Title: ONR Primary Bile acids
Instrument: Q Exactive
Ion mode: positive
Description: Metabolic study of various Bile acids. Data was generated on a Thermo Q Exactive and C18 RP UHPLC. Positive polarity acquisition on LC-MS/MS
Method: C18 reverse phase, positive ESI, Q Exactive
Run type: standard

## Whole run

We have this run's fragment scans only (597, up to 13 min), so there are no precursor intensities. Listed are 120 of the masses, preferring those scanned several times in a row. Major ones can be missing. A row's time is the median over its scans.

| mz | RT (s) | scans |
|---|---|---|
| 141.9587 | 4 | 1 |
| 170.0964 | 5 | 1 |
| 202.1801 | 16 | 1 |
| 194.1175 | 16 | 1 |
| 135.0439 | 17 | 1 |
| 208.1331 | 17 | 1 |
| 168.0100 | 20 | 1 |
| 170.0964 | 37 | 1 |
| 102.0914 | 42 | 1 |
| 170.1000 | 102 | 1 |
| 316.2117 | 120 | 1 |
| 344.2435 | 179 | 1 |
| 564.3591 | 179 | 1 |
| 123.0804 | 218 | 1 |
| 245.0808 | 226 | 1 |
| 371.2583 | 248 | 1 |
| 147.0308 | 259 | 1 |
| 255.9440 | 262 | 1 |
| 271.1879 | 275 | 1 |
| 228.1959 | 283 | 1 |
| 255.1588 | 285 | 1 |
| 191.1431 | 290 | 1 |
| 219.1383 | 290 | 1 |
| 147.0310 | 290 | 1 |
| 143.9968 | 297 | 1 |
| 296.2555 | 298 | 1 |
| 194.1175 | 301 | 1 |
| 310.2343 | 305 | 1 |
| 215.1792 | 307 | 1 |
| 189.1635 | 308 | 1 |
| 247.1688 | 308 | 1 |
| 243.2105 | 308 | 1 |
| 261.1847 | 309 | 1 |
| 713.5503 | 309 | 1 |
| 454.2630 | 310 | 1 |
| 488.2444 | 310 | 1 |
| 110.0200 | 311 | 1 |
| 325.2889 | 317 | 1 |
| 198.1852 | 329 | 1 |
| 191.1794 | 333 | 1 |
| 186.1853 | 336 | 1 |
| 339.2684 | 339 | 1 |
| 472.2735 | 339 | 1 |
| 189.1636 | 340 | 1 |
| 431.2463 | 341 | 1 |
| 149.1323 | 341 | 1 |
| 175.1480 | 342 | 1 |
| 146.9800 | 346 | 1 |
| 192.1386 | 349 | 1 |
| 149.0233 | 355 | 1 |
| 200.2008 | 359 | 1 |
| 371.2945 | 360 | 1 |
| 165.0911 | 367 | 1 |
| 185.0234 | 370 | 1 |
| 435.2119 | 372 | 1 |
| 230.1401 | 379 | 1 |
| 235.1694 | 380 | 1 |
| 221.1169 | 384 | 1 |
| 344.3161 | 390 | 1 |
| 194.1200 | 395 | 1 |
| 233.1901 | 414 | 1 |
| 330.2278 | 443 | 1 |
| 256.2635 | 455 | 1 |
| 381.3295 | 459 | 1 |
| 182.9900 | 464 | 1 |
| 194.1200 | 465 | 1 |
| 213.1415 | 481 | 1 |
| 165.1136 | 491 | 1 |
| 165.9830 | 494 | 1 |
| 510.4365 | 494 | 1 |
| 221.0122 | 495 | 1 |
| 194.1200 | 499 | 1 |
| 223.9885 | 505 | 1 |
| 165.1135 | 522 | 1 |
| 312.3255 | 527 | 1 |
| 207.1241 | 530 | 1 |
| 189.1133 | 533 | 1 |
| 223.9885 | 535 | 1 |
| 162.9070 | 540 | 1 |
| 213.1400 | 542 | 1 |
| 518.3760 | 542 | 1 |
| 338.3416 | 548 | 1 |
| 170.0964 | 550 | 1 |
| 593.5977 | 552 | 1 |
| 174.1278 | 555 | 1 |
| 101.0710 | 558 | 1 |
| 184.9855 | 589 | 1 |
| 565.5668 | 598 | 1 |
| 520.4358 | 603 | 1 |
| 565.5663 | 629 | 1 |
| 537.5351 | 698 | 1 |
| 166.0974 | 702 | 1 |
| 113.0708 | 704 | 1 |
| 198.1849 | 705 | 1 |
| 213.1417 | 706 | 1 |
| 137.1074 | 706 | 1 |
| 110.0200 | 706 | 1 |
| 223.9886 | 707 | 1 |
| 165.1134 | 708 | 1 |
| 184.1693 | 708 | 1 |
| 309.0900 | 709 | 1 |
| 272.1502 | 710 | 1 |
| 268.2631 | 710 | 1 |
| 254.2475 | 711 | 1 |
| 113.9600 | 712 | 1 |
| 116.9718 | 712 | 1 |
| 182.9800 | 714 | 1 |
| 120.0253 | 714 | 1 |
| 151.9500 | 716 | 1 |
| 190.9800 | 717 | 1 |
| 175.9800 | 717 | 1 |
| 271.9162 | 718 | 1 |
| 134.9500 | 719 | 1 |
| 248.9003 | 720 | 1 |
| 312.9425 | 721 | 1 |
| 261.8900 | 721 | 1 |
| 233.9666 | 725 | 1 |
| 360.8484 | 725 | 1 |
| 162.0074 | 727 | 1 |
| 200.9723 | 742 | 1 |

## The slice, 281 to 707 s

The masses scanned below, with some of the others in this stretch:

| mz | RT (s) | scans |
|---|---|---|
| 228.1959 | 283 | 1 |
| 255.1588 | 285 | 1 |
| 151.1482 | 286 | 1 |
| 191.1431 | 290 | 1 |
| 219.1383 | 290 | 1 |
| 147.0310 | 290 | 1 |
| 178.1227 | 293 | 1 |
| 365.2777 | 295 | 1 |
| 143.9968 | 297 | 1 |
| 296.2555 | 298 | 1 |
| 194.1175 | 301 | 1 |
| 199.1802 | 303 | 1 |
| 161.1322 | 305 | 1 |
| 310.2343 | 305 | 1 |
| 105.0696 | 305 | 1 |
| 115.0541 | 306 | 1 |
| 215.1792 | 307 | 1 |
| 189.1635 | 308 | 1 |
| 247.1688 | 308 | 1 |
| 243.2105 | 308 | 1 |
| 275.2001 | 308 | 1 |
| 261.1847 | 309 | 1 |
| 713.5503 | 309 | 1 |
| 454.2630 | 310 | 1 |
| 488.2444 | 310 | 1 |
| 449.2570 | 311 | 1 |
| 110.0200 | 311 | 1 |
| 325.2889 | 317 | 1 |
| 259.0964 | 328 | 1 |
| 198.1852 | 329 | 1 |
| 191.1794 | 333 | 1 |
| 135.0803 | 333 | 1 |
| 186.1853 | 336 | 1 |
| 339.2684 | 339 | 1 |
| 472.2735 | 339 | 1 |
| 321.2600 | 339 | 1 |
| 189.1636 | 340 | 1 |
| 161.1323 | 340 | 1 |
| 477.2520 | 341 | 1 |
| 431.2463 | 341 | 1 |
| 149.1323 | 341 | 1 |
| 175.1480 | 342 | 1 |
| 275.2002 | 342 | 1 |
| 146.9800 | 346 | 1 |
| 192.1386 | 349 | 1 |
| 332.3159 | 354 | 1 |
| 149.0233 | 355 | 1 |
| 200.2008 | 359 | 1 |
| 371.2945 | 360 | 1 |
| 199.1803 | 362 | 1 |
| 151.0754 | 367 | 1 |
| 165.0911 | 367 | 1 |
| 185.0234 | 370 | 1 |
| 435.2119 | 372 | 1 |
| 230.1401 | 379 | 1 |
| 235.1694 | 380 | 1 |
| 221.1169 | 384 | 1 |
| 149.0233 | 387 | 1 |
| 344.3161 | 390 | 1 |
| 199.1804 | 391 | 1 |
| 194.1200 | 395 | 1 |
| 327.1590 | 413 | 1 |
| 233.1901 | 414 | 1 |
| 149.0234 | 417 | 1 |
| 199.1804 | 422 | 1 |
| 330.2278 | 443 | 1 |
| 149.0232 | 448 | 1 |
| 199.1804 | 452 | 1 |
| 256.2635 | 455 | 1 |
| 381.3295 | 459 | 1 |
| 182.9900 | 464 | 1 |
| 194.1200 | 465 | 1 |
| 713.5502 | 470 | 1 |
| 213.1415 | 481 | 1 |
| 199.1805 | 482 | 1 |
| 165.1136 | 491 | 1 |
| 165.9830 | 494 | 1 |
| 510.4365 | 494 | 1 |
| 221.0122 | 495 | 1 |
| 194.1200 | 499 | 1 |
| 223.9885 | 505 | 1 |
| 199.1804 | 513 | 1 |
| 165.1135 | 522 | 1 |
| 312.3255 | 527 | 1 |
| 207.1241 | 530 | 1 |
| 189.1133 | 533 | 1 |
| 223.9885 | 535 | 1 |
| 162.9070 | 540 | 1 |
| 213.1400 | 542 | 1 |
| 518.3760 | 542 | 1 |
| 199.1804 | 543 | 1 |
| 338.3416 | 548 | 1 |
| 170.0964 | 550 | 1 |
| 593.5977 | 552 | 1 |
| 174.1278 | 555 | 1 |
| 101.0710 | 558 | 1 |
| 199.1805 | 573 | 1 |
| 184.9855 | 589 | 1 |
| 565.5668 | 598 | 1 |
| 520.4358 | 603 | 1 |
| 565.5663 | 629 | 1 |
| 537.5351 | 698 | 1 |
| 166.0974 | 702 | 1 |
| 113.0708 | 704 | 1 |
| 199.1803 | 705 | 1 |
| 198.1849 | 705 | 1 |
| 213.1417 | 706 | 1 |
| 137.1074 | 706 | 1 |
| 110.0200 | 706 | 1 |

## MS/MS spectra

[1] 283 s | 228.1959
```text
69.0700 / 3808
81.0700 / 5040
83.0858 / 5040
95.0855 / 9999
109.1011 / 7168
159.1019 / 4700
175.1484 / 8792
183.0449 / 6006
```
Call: Composition C13H26NO2+; not identified further.
Annotated peaks: 69.0700 C5H9+; 81.0700 C6H9+; 83.0858 C6H11+; 95.0855 C7H11+; 109.1011 C8H13+; 175.1484 C13H19+

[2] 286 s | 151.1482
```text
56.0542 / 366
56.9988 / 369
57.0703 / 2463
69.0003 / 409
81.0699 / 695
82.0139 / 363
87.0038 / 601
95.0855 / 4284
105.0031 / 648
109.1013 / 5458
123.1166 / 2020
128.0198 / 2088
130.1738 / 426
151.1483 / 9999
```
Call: Composition C11H19+; not identified further.
Annotated peaks: 57.0703 C4H9+; 81.0699 C6H9+; 95.0855 C7H11+; 109.1013 C8H13+; 123.1166 C9H15+; 151.1483 C11H19+ precursor

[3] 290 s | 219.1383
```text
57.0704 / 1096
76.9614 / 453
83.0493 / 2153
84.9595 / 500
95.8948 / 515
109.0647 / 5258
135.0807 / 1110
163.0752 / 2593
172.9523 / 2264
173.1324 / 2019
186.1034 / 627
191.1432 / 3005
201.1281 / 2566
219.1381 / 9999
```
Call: Composition C14H19O2+; not identified further.
Annotated peaks: 57.0704 C4H9+; 83.0493 C5H7O+; 109.0647 C7H9O+; 135.0807 C9H11O+; 163.0752 C10H11O2+; 173.1324 C13H17+; 186.1034 C13H14O+•; 191.1432 C13H19O+; 201.1281 C14H17O+; 219.1381 C14H19O2+ precursor

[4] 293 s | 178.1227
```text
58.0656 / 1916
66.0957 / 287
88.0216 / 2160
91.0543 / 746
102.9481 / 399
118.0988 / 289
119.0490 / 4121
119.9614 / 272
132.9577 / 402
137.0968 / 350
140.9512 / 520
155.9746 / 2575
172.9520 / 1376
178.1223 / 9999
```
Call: Composition C11H16NO+; not identified further.
Annotated peaks: 58.0656 C3H8N+; 91.0543 C7H7+; 119.0490 C8H7O+; 137.0968 C9H13O+; 178.1223 C11H16NO+ precursor
Possible structures for C11H16NO [M]+ (probability): trimethyl(phenacyl)azanium, C[N+](C)(C)CC(=O)c1ccccc1: 0.23; (3-formylphenyl)methyl-trimethylazanium, C[N+](C)(C)Cc1cccc(C=O)c1: 0.18; (2-formylphenyl)methyl-trimethylazanium, C[N+](C)(C)Cc1ccccc1C=O: 0.17; (4-formylphenyl)methyl-trimethylazanium, C[N+](C)(C)Cc1ccc(C=O)cc1: 0.04; other: 0.38

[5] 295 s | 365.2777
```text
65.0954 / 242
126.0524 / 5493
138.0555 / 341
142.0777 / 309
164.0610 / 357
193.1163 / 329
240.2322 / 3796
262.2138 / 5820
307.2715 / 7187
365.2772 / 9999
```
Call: [M+Na]+ of C19H38N2O3: Lauramidopropyl betaine, CCCCCCCCCCCC(=O)NCCC[N+](C)(C)CC(=O)[O-], or an isomer much like it. Likely class: Carboxylic acids and derivatives.
Annotated peaks: 126.0524 C4H9NNaO2+; 138.0555 C7H8NO2+; 240.2322 C15H30NO+; 262.2138 C15H29NNaO+; 307.2715 C17H36N2NaO+; 365.2772 C19H38N2NaO3+ precursor

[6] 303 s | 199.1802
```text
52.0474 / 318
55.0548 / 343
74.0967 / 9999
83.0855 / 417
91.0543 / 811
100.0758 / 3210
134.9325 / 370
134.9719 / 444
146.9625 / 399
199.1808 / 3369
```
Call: Ion C11H23N2O+, likely [M+H]+ of C11H22N2O; structure open. Likely class: Organic carbonic acids and derivatives.
Annotated peaks: 74.0967 C4H12N+; 83.0855 C6H11+; 91.0543 C7H7+; 100.0758 C5H10NO+; 199.1808 C11H23N2O+ precursor
Possible structures for C11H22N2O [M+H]+ (probability): 3-cyclohexyl-1,1-diethylurea, CCN(CC)C(=O)NC1CCCCC1: 0.20; other: 0.80

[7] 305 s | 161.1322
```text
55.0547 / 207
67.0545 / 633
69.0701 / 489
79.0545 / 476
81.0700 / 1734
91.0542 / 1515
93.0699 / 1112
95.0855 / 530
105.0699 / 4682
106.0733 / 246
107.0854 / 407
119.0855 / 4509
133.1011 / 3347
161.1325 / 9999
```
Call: Composition C12H17+; not identified further.
Annotated peaks: 55.0547 C4H7+; 67.0545 C5H7+; 69.0701 C5H9+; 79.0545 C6H7+; 81.0700 C6H9+; 91.0542 C7H7+; 93.0699 C7H9+; 95.0855 C7H11+; 105.0699 C8H9+; 107.0854 C8H11+; 119.0855 C9H11+; 133.1011 C10H13+; 161.1325 C12H17+ precursor

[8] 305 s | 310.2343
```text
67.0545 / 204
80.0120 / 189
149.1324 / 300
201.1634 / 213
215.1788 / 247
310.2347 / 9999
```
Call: Best ion formula, uncertain: C16H33NNaO3+. Another ion of the same compound would help confirm this.
Annotated peaks: 67.0545 C5H7+; 149.1324 C11H17+; 201.1634 C15H21+; 215.1788 C16H23+; 310.2347 C16H33NNaO3+ precursor

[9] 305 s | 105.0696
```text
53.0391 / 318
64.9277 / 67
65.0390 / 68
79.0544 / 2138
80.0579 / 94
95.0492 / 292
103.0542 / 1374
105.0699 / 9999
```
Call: Composition C8H9+; not identified further.
Annotated peaks: 53.0391 C4H5+; 79.0544 C6H7+; 105.0699 C8H9+ precursor

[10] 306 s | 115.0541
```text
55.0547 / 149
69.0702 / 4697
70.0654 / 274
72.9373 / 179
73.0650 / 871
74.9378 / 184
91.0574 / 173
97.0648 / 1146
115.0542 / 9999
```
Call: Best ion formula, uncertain: C9H7+. Possibly formed in the source.

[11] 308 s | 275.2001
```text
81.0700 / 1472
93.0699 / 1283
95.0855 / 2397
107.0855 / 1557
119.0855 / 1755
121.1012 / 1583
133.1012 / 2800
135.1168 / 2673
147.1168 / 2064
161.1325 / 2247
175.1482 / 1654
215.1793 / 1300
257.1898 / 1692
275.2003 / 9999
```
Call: Composition C18H27O2+; not identified further.
Annotated peaks: 81.0700 C6H9+; 93.0699 C7H9+; 95.0855 C7H11+; 107.0855 C8H11+; 119.0855 C9H11+; 121.1012 C9H13+; 133.1012 C10H13+; 135.1168 C10H15+; 147.1168 C11H15+; 161.1325 C12H17+; 175.1482 C13H19+; 215.1793 C16H23+; 257.1898 C18H25O+; 275.2003 C18H27O2+ precursor

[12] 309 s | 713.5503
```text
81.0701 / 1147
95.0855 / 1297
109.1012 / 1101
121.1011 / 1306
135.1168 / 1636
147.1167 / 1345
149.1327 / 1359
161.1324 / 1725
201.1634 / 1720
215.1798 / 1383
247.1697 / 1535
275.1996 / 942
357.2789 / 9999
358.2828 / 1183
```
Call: The ion at 357.2789 would be the monomer if this is a proton-bound dimer. Formula candidates: C48H73O4+ 0.48. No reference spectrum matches.

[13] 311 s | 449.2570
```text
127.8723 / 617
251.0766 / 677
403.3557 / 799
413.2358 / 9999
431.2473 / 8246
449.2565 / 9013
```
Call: Precursor loses H2O to 431.2473, 2 H2O to 413.2358. Formula candidates: C22H41O7S+ 0.09. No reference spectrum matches.

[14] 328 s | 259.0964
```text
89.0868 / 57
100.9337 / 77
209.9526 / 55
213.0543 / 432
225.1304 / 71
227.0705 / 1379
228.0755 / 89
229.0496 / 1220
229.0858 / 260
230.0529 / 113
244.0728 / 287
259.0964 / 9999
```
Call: [M+H]+ of Xanthoxyletin (C15H14O4); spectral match. COc1c2c(cc3oc(=O)ccc13)OC(C)(C)C=C2.
Annotated peaks: 213.0543 C13H9O3+; 227.0705 C14H11O3+; 229.0496 C13H9O4+; 229.0858 C14H13O3+; 244.0728 C14H12O4+•; 259.0964 C15H15O4+ precursor

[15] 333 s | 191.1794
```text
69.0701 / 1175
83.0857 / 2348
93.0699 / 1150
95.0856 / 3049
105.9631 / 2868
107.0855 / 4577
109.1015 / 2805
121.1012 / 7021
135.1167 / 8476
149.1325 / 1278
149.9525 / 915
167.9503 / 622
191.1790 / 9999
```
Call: Composition C14H23+; not identified further.
Annotated peaks: 69.0701 C5H9+; 83.0857 C6H11+; 93.0699 C7H9+; 95.0856 C7H11+; 107.0855 C8H11+; 109.1015 C8H13+; 121.1012 C9H13+; 135.1167 C10H15+; 149.1325 C11H17+; 191.1790 C14H23+ precursor

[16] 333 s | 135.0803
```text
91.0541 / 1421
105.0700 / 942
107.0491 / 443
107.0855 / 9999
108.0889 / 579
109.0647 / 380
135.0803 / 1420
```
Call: Composition C9H11O+; not identified further.
Annotated peaks: 91.0541 C7H7+; 105.0700 C8H9+; 107.0491 C7H7O+; 107.0855 C8H11+; 135.0803 C9H11O+ precursor

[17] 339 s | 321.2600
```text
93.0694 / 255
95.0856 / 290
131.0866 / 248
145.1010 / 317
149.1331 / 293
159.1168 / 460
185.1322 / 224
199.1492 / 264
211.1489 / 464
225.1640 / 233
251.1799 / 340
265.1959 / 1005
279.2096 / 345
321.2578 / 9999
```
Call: No formula scored well. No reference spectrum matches.

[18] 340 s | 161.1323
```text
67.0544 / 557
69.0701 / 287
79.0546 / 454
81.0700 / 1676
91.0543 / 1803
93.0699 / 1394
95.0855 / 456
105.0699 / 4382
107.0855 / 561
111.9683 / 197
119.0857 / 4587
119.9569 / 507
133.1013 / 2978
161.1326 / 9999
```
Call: Composition C12H17+; not identified further.
Annotated peaks: 67.0544 C5H7+; 69.0701 C5H9+; 79.0546 C6H7+; 81.0700 C6H9+; 91.0543 C7H7+; 93.0699 C7H9+; 95.0855 C7H11+; 105.0699 C8H9+; 107.0855 C8H11+; 119.0857 C9H11+; 133.1013 C10H13+; 161.1326 C12H17+ precursor

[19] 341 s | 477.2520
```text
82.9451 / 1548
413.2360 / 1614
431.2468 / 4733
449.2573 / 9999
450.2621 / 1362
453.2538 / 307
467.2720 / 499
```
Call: Precursor loses CO to 449.2573, CH2O2 to 431.2468, CH2O2 + H2O to 413.2360. No formula scored well. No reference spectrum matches.

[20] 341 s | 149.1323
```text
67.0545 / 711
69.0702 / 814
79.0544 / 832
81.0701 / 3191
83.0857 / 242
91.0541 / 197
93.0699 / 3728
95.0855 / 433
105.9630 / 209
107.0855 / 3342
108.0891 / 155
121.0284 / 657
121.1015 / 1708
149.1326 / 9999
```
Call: Composition C11H17+; not identified further.
Annotated peaks: 67.0545 C5H7+; 69.0702 C5H9+; 79.0544 C6H7+; 81.0701 C6H9+; 83.0857 C6H11+; 91.0541 C7H7+; 93.0699 C7H9+; 95.0855 C7H11+; 107.0855 C8H11+; 121.1015 C9H13+; 149.1326 C11H17+ precursor

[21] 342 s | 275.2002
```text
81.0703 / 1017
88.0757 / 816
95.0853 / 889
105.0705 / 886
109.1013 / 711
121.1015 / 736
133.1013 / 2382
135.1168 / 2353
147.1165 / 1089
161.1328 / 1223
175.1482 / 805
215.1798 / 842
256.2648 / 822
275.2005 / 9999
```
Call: Composition C18H27O2+; not identified further.
Annotated peaks: 81.0703 C6H9+; 95.0853 C7H11+; 105.0705 C8H9+; 109.1013 C8H13+; 121.1015 C9H13+; 133.1013 C10H13+; 135.1168 C10H15+; 147.1165 C11H15+; 161.1328 C12H17+; 175.1482 C13H19+; 215.1798 C16H23+; 275.2005 C18H27O2+ precursor

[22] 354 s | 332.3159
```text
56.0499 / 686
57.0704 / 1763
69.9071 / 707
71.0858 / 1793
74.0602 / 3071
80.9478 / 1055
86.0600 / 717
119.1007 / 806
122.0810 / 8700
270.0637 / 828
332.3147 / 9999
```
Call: Ion C19H42NO3+, likely [M]+ of C19H42NO3; structure open.
Annotated peaks: 56.0499 C3H6N+; 57.0704 C4H9+; 71.0858 C5H11+; 74.0602 C3H8NO+; 86.0600 C4H8NO+; 122.0810 C4H12NO3+; 332.3147 C19H42NO3+ precursor
Possible structures for C19H42NO3 [M]+ (probability): CCCCCCCCCCCCCCC[N+](O)(CCO)CCO (in silico): 0.20; other: 0.80

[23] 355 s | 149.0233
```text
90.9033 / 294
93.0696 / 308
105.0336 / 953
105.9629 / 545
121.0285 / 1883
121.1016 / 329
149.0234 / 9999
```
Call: Composition C8H5O3+; not identified further.
Annotated peaks: 105.0336 C7H5O+; 121.0285 C7H5O2+; 149.0234 C8H5O3+ precursor

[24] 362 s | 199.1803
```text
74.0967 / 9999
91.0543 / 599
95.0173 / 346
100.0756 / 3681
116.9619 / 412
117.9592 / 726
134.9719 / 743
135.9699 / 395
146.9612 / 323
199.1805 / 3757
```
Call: Ion C11H23N2O+, likely [M+H]+ of C11H22N2O; structure open.
Annotated peaks: 74.0967 C4H12N+; 91.0543 C7H7+; 100.0756 C5H10NO+; 199.1805 C11H23N2O+ precursor
Possible structures for C11H22N2O [M+H]+ (probability): 3-cyclohexyl-1,1-diethylurea, CCN(CC)C(=O)NC1CCCCC1: 0.27; other: 0.73

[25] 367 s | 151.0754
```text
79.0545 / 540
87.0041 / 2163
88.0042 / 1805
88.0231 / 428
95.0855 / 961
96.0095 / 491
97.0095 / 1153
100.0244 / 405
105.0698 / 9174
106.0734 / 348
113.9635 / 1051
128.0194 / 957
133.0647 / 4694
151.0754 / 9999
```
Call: Ion C9H11O2+, likely [M+H]+ of C9H10O2; structure open.
Annotated peaks: 79.0545 C6H7+; 95.0855 C7H11+; 105.0698 C8H9+; 133.0647 C9H9O+; 151.0754 C9H11O2+ precursor

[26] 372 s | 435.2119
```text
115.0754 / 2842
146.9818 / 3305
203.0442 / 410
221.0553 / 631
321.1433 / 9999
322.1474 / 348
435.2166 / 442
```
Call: Ion C18H37NaO8P+, likely [M+Na]+ of C18H37O8P; structure open.
Annotated peaks: 115.0754 C6H11O2+; 146.9818 C2H5NaO4P+; 203.0442 C6H13NaO4P+; 221.0553 C6H15NaO5P+; 321.1433 C12H27NaO6P+; 435.2166 C18H37NaO8P+ precursor
Possible structures for C18H37O8P [M+Na]+ (probability): bis(2-butoxyethyl) 2-(4-oxobutoxy)ethyl phosphate, CCCCOCCOP(=O)(OCCOCCCC)OCCOCCCC=O: 0.11; CCCCOCCOP(=O)(OCCOCCCC)OCCOC(=O)CCC (in silico): 0.08; CCCCOCCOP(=O)(OCCOCCCC)OCCOC(=O)C(C)C (in silico): 0.03; other: 0.78

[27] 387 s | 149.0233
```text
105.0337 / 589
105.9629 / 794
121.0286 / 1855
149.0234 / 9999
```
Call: Composition C8H5O3+; not identified further.
Annotated peaks: 105.0337 C7H5O+; 121.0286 C7H5O2+; 149.0234 C8H5O3+ precursor

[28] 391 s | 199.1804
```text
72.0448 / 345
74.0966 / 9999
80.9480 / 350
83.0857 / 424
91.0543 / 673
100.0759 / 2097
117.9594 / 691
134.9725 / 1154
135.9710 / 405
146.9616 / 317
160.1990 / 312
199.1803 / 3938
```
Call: Ion C11H23N2O+, likely [M+H]+ of C11H22N2O; structure open.
Annotated peaks: 74.0966 C4H12N+; 83.0857 C6H11+; 91.0543 C7H7+; 100.0759 C5H10NO+; 199.1803 C11H23N2O+ precursor
Possible structures for C11H22N2O [M+H]+ (probability): 3-cyclohexyl-1,1-diethylurea, CCN(CC)C(=O)NC1CCCCC1: 0.27; other: 0.73

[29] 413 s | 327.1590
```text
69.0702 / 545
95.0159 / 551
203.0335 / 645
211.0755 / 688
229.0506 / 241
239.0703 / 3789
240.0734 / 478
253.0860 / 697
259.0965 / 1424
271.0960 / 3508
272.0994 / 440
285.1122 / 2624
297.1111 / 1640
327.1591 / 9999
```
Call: Ion C20H23O4+, likely [M+H]+ of C20H22O4; structure open.
Annotated peaks: 69.0702 C5H9+; 203.0335 C11H7O4+; 211.0755 C14H11O2+; 229.0506 C13H9O4+; 239.0703 C15H11O3+; 253.0860 C16H13O3+; 259.0965 C15H15O4+; 271.0960 C16H15O4+; 285.1122 C17H17O4+; 327.1591 C20H23O4+ precursor
Possible structures for C20H22O4 [M+H]+ (probability): Dentatin, C=CC(C)(C)c1c2c(c(OC)c3ccc(=O)oc13)C=CC(C)(C)O2: 0.40; C=CC(C)(C)c1c(OC)c2c(c3ccc(=O)oc13)OC(C)(C)C=C2: 0.24; other: 0.36

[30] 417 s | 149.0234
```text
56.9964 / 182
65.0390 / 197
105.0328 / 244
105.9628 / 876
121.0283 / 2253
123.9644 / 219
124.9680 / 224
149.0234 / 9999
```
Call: Composition C8H5O3+; not identified further.
Annotated peaks: 56.9964 C2HO2+; 65.0390 C5H5+; 105.0328 C7H5O+; 121.0283 C7H5O2+; 149.0234 C8H5O3+ precursor

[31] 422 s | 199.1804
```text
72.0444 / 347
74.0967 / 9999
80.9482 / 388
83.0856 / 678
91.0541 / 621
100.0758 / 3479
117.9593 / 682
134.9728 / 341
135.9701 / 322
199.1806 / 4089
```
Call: Ion C11H23N2O+, likely [M+H]+ of C11H22N2O; structure open. Likely class: Organic carbonic acids and derivatives.
Annotated peaks: 74.0967 C4H12N+; 83.0856 C6H11+; 91.0541 C7H7+; 100.0758 C5H10NO+; 199.1806 C11H23N2O+ precursor
Possible structures for C11H22N2O [M+H]+ (probability): 3-cyclohexyl-1,1-diethylurea, CCN(CC)C(=O)NC1CCCCC1: 0.27; other: 0.73

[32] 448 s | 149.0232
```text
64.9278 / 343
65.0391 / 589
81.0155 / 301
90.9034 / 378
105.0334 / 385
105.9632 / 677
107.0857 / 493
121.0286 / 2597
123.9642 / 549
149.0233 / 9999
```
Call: Composition C8H5O3+; not identified further. Possibly formed in the source.
Annotated peaks: 65.0391 C5H5+; 105.0334 C7H5O+; 121.0286 C7H5O2+; 149.0233 C8H5O3+ precursor

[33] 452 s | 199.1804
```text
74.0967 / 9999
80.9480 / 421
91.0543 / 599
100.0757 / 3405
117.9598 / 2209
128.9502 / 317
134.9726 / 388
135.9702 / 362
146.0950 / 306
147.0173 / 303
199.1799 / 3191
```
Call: Ion C11H23N2O+, likely [M+H]+ of C11H22N2O; structure open.
Annotated peaks: 74.0967 C4H12N+; 91.0543 C7H7+; 100.0757 C5H10NO+; 199.1799 C11H23N2O+ precursor
Possible structures for C11H22N2O [M+H]+ (probability): 3-cyclohexyl-1,1-diethylurea, CCN(CC)C(=O)NC1CCCCC1: 0.27; other: 0.73

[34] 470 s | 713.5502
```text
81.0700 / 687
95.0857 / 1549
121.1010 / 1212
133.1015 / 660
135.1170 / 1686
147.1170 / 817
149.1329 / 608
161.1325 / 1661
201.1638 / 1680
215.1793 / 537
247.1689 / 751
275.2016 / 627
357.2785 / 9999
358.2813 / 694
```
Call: The ion at 357.2785 would be the monomer if this is a proton-bound dimer. Formula candidates: C48H73O4+ 0.51. The first would be C48H72O4 as [M+H]+. Assuming C48H73O4+: fragments: 357.2785 C24H37O2+, 275.2016 C18H27O2+, 247.1689 C16H23O2+, 215.1793 C16H23+, 201.1638 C15H21+, 161.1325 C12H17+, 149.1329 C11H17+, 147.1170 C11H15+, 135.1170 C10H15+, 133.1015 C10H13+, 121.1010 C9H13+, 95.0857 C7H11+, 81.0700 C6H9+. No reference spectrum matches.

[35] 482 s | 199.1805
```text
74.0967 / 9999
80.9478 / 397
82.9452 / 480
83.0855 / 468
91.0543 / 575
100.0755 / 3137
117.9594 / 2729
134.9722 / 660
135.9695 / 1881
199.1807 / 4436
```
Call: Ion C11H23N2O+, likely [M+H]+ of C11H22N2O; structure open.
Annotated peaks: 74.0967 C4H12N+; 83.0855 C6H11+; 91.0543 C7H7+; 100.0755 C5H10NO+; 199.1807 C11H23N2O+ precursor
Possible structures for C11H22N2O [M+H]+ (probability): 3-cyclohexyl-1,1-diethylurea, CCN(CC)C(=O)NC1CCCCC1: 0.27; other: 0.73

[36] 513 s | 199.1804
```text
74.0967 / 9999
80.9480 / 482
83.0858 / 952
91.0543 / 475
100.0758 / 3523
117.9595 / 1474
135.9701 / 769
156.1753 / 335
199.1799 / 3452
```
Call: Ion C11H23N2O+, likely [M+H]+ of C11H22N2O; structure open.
Annotated peaks: 74.0967 C4H12N+; 83.0858 C6H11+; 91.0543 C7H7+; 100.0758 C5H10NO+; 199.1799 C11H23N2O+ precursor
Possible structures for C11H22N2O [M+H]+ (probability): 3-cyclohexyl-1,1-diethylurea, CCN(CC)C(=O)NC1CCCCC1: 0.27; other: 0.73

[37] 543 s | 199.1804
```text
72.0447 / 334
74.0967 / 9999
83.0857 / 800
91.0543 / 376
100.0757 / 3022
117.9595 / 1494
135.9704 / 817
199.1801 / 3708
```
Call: Ion C11H23N2O+, likely [M+H]+ of C11H22N2O; structure open. Likely class: Organic carbonic acids and derivatives.
Annotated peaks: 74.0967 C4H12N+; 83.0857 C6H11+; 100.0757 C5H10NO+; 199.1801 C11H23N2O+ precursor
Possible structures for C11H22N2O [M+H]+ (probability): 3-cyclohexyl-1,1-diethylurea, CCN(CC)C(=O)NC1CCCCC1: 0.27; other: 0.73

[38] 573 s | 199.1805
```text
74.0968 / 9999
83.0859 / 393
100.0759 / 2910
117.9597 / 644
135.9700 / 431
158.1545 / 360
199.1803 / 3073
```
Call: Ion C11H23N2O+, likely [M+H]+ of C11H22N2O; structure open.
Annotated peaks: 74.0968 C4H12N+; 100.0759 C5H10NO+; 199.1803 C11H23N2O+ precursor
Possible structures for C11H22N2O [M+H]+ (probability): 3-cyclohexyl-1,1-diethylurea, CCN(CC)C(=O)NC1CCCCC1: 0.27; other: 0.73

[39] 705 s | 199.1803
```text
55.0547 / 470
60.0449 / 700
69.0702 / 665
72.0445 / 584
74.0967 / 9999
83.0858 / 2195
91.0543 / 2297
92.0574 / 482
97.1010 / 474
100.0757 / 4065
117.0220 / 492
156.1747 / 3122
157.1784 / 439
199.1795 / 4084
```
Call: Ion C11H23N2O+, likely [M+H]+ of C11H22N2O; structure open.
Annotated peaks: 55.0547 C4H7+; 60.0449 C2H6NO+; 69.0702 C5H9+; 72.0445 C3H6NO+; 74.0967 C4H12N+; 83.0858 C6H11+; 91.0543 C7H7+; 97.1010 C7H13+; 100.0757 C5H10NO+; 156.1747 C10H22N+; 199.1795 C11H23N2O+ precursor
Possible structures for C11H22N2O [M+H]+ (probability): 3-cyclohexyl-1,1-diethylurea, CCN(CC)C(=O)NC1CCCCC1: 0.20; other: 0.80

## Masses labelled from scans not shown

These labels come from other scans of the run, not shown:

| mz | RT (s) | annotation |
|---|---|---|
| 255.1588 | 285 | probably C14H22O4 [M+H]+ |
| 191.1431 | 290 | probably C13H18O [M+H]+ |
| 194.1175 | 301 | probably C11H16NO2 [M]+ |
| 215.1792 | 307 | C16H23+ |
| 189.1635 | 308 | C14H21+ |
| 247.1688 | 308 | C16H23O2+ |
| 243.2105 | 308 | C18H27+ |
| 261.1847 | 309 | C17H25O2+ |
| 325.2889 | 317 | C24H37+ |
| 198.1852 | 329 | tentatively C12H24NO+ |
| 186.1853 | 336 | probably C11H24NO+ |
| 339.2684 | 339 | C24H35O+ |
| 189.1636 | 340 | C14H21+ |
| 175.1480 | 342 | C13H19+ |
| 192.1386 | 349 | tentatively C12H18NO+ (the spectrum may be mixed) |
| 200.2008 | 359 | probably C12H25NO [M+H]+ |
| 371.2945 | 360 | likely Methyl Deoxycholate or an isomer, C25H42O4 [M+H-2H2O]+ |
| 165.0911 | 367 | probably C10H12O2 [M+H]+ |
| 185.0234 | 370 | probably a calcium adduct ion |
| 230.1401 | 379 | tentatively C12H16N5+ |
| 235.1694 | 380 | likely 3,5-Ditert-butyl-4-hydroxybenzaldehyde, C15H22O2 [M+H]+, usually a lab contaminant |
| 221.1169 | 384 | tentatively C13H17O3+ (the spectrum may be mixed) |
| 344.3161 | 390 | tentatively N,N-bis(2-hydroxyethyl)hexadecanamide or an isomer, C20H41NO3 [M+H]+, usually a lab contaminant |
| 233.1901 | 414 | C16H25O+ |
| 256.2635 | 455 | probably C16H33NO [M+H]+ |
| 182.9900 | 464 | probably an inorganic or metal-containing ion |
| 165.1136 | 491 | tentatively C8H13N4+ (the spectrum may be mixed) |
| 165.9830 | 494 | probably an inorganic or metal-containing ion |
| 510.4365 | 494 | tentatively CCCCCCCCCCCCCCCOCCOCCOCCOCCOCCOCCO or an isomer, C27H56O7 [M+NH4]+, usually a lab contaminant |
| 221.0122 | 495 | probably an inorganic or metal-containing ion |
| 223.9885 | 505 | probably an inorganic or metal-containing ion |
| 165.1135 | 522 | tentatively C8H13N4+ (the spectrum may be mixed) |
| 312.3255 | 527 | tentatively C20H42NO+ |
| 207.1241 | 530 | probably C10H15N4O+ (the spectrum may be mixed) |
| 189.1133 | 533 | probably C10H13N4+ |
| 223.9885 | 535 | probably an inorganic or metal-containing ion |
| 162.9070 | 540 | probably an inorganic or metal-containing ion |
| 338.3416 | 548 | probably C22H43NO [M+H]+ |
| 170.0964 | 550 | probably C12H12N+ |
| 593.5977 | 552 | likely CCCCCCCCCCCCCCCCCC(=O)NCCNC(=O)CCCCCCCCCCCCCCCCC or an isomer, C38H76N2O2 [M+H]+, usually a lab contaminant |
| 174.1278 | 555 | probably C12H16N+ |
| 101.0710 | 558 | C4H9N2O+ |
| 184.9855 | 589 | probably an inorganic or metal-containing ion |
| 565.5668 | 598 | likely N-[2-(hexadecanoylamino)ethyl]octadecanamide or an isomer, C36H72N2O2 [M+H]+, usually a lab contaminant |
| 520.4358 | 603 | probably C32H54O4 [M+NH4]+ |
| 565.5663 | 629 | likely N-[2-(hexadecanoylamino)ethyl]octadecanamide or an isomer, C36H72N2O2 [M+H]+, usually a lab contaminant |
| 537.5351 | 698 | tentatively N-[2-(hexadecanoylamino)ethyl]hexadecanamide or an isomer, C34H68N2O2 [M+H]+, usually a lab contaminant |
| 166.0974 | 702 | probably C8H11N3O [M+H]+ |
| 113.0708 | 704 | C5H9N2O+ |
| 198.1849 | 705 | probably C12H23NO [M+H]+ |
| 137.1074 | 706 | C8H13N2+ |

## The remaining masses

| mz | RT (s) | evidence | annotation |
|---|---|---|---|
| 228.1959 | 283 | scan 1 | C13H26NO2+ |
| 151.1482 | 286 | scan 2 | C11H19+ |
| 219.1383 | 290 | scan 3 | C14H19O2+ |
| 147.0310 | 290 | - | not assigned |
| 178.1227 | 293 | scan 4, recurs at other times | C11H16NO+ (perhaps background, or a peak's tail) |
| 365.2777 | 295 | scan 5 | Lauramidopropyl betaine or an isomer, C19H38N2O3 [M+Na]+, usually a lab contaminant |
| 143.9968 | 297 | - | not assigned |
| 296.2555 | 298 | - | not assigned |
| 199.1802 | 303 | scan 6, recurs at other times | probably C11H22N2O [M+H]+ (perhaps background, or a peak's tail) |
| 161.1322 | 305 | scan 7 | C12H17+ |
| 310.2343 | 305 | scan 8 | tentatively C16H33NNaO3+ |
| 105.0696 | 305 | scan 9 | C8H9+ |
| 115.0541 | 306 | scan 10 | tentatively C9H7+ |
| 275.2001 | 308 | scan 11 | C18H27O2+ |
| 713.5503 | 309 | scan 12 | not assigned |
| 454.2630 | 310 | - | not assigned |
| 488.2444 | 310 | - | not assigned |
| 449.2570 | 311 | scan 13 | not assigned |
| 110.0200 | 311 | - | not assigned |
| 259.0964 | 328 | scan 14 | putatively Xanthoxyletin, C15H14O4 [M+H]+ |
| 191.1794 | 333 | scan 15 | C14H23+ |
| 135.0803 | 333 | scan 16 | C9H11O+ |
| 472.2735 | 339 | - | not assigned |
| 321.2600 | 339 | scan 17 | not assigned |
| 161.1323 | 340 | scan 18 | C12H17+ |
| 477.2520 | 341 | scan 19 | not assigned |
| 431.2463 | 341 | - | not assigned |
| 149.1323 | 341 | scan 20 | C11H17+ |
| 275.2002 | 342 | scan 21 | C18H27O2+ |
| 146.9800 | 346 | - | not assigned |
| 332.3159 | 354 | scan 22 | probably C19H42NO3 [M]+ |
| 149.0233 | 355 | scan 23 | C8H5O3+ |
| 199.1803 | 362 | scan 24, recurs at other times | probably C11H22N2O [M+H]+ (perhaps background, or a peak's tail) |
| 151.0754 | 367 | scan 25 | probably C9H10O2 [M+H]+ |
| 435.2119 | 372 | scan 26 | probably C18H37O8P [M+Na]+ |
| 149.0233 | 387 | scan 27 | C8H5O3+ |
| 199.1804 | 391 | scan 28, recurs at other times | probably C11H22N2O [M+H]+ (perhaps background, or a peak's tail) |
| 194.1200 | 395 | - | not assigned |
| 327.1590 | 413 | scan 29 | probably C20H22O4 [M+H]+ |
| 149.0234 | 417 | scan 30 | C8H5O3+ |
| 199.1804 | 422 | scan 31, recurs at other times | probably C11H22N2O [M+H]+ (perhaps background, or a peak's tail) |
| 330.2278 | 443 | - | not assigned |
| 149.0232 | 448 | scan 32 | C8H5O3+ |
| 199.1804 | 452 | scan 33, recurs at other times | probably C11H22N2O [M+H]+ (perhaps background, or a peak's tail) |
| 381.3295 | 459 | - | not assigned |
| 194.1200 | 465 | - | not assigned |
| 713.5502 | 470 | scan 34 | not assigned |
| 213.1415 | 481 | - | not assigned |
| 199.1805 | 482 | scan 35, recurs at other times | probably C11H22N2O [M+H]+ (perhaps background, or a peak's tail) |
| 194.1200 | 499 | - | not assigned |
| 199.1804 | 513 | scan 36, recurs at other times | probably C11H22N2O [M+H]+ (perhaps background, or a peak's tail) |
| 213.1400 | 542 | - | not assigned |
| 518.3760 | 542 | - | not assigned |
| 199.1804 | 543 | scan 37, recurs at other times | probably C11H22N2O [M+H]+ (perhaps background, or a peak's tail) |
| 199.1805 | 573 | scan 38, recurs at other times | probably C11H22N2O [M+H]+ (perhaps background, or a peak's tail) |
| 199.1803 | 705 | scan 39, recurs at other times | probably C11H22N2O [M+H]+ (perhaps background, or a peak's tail) |
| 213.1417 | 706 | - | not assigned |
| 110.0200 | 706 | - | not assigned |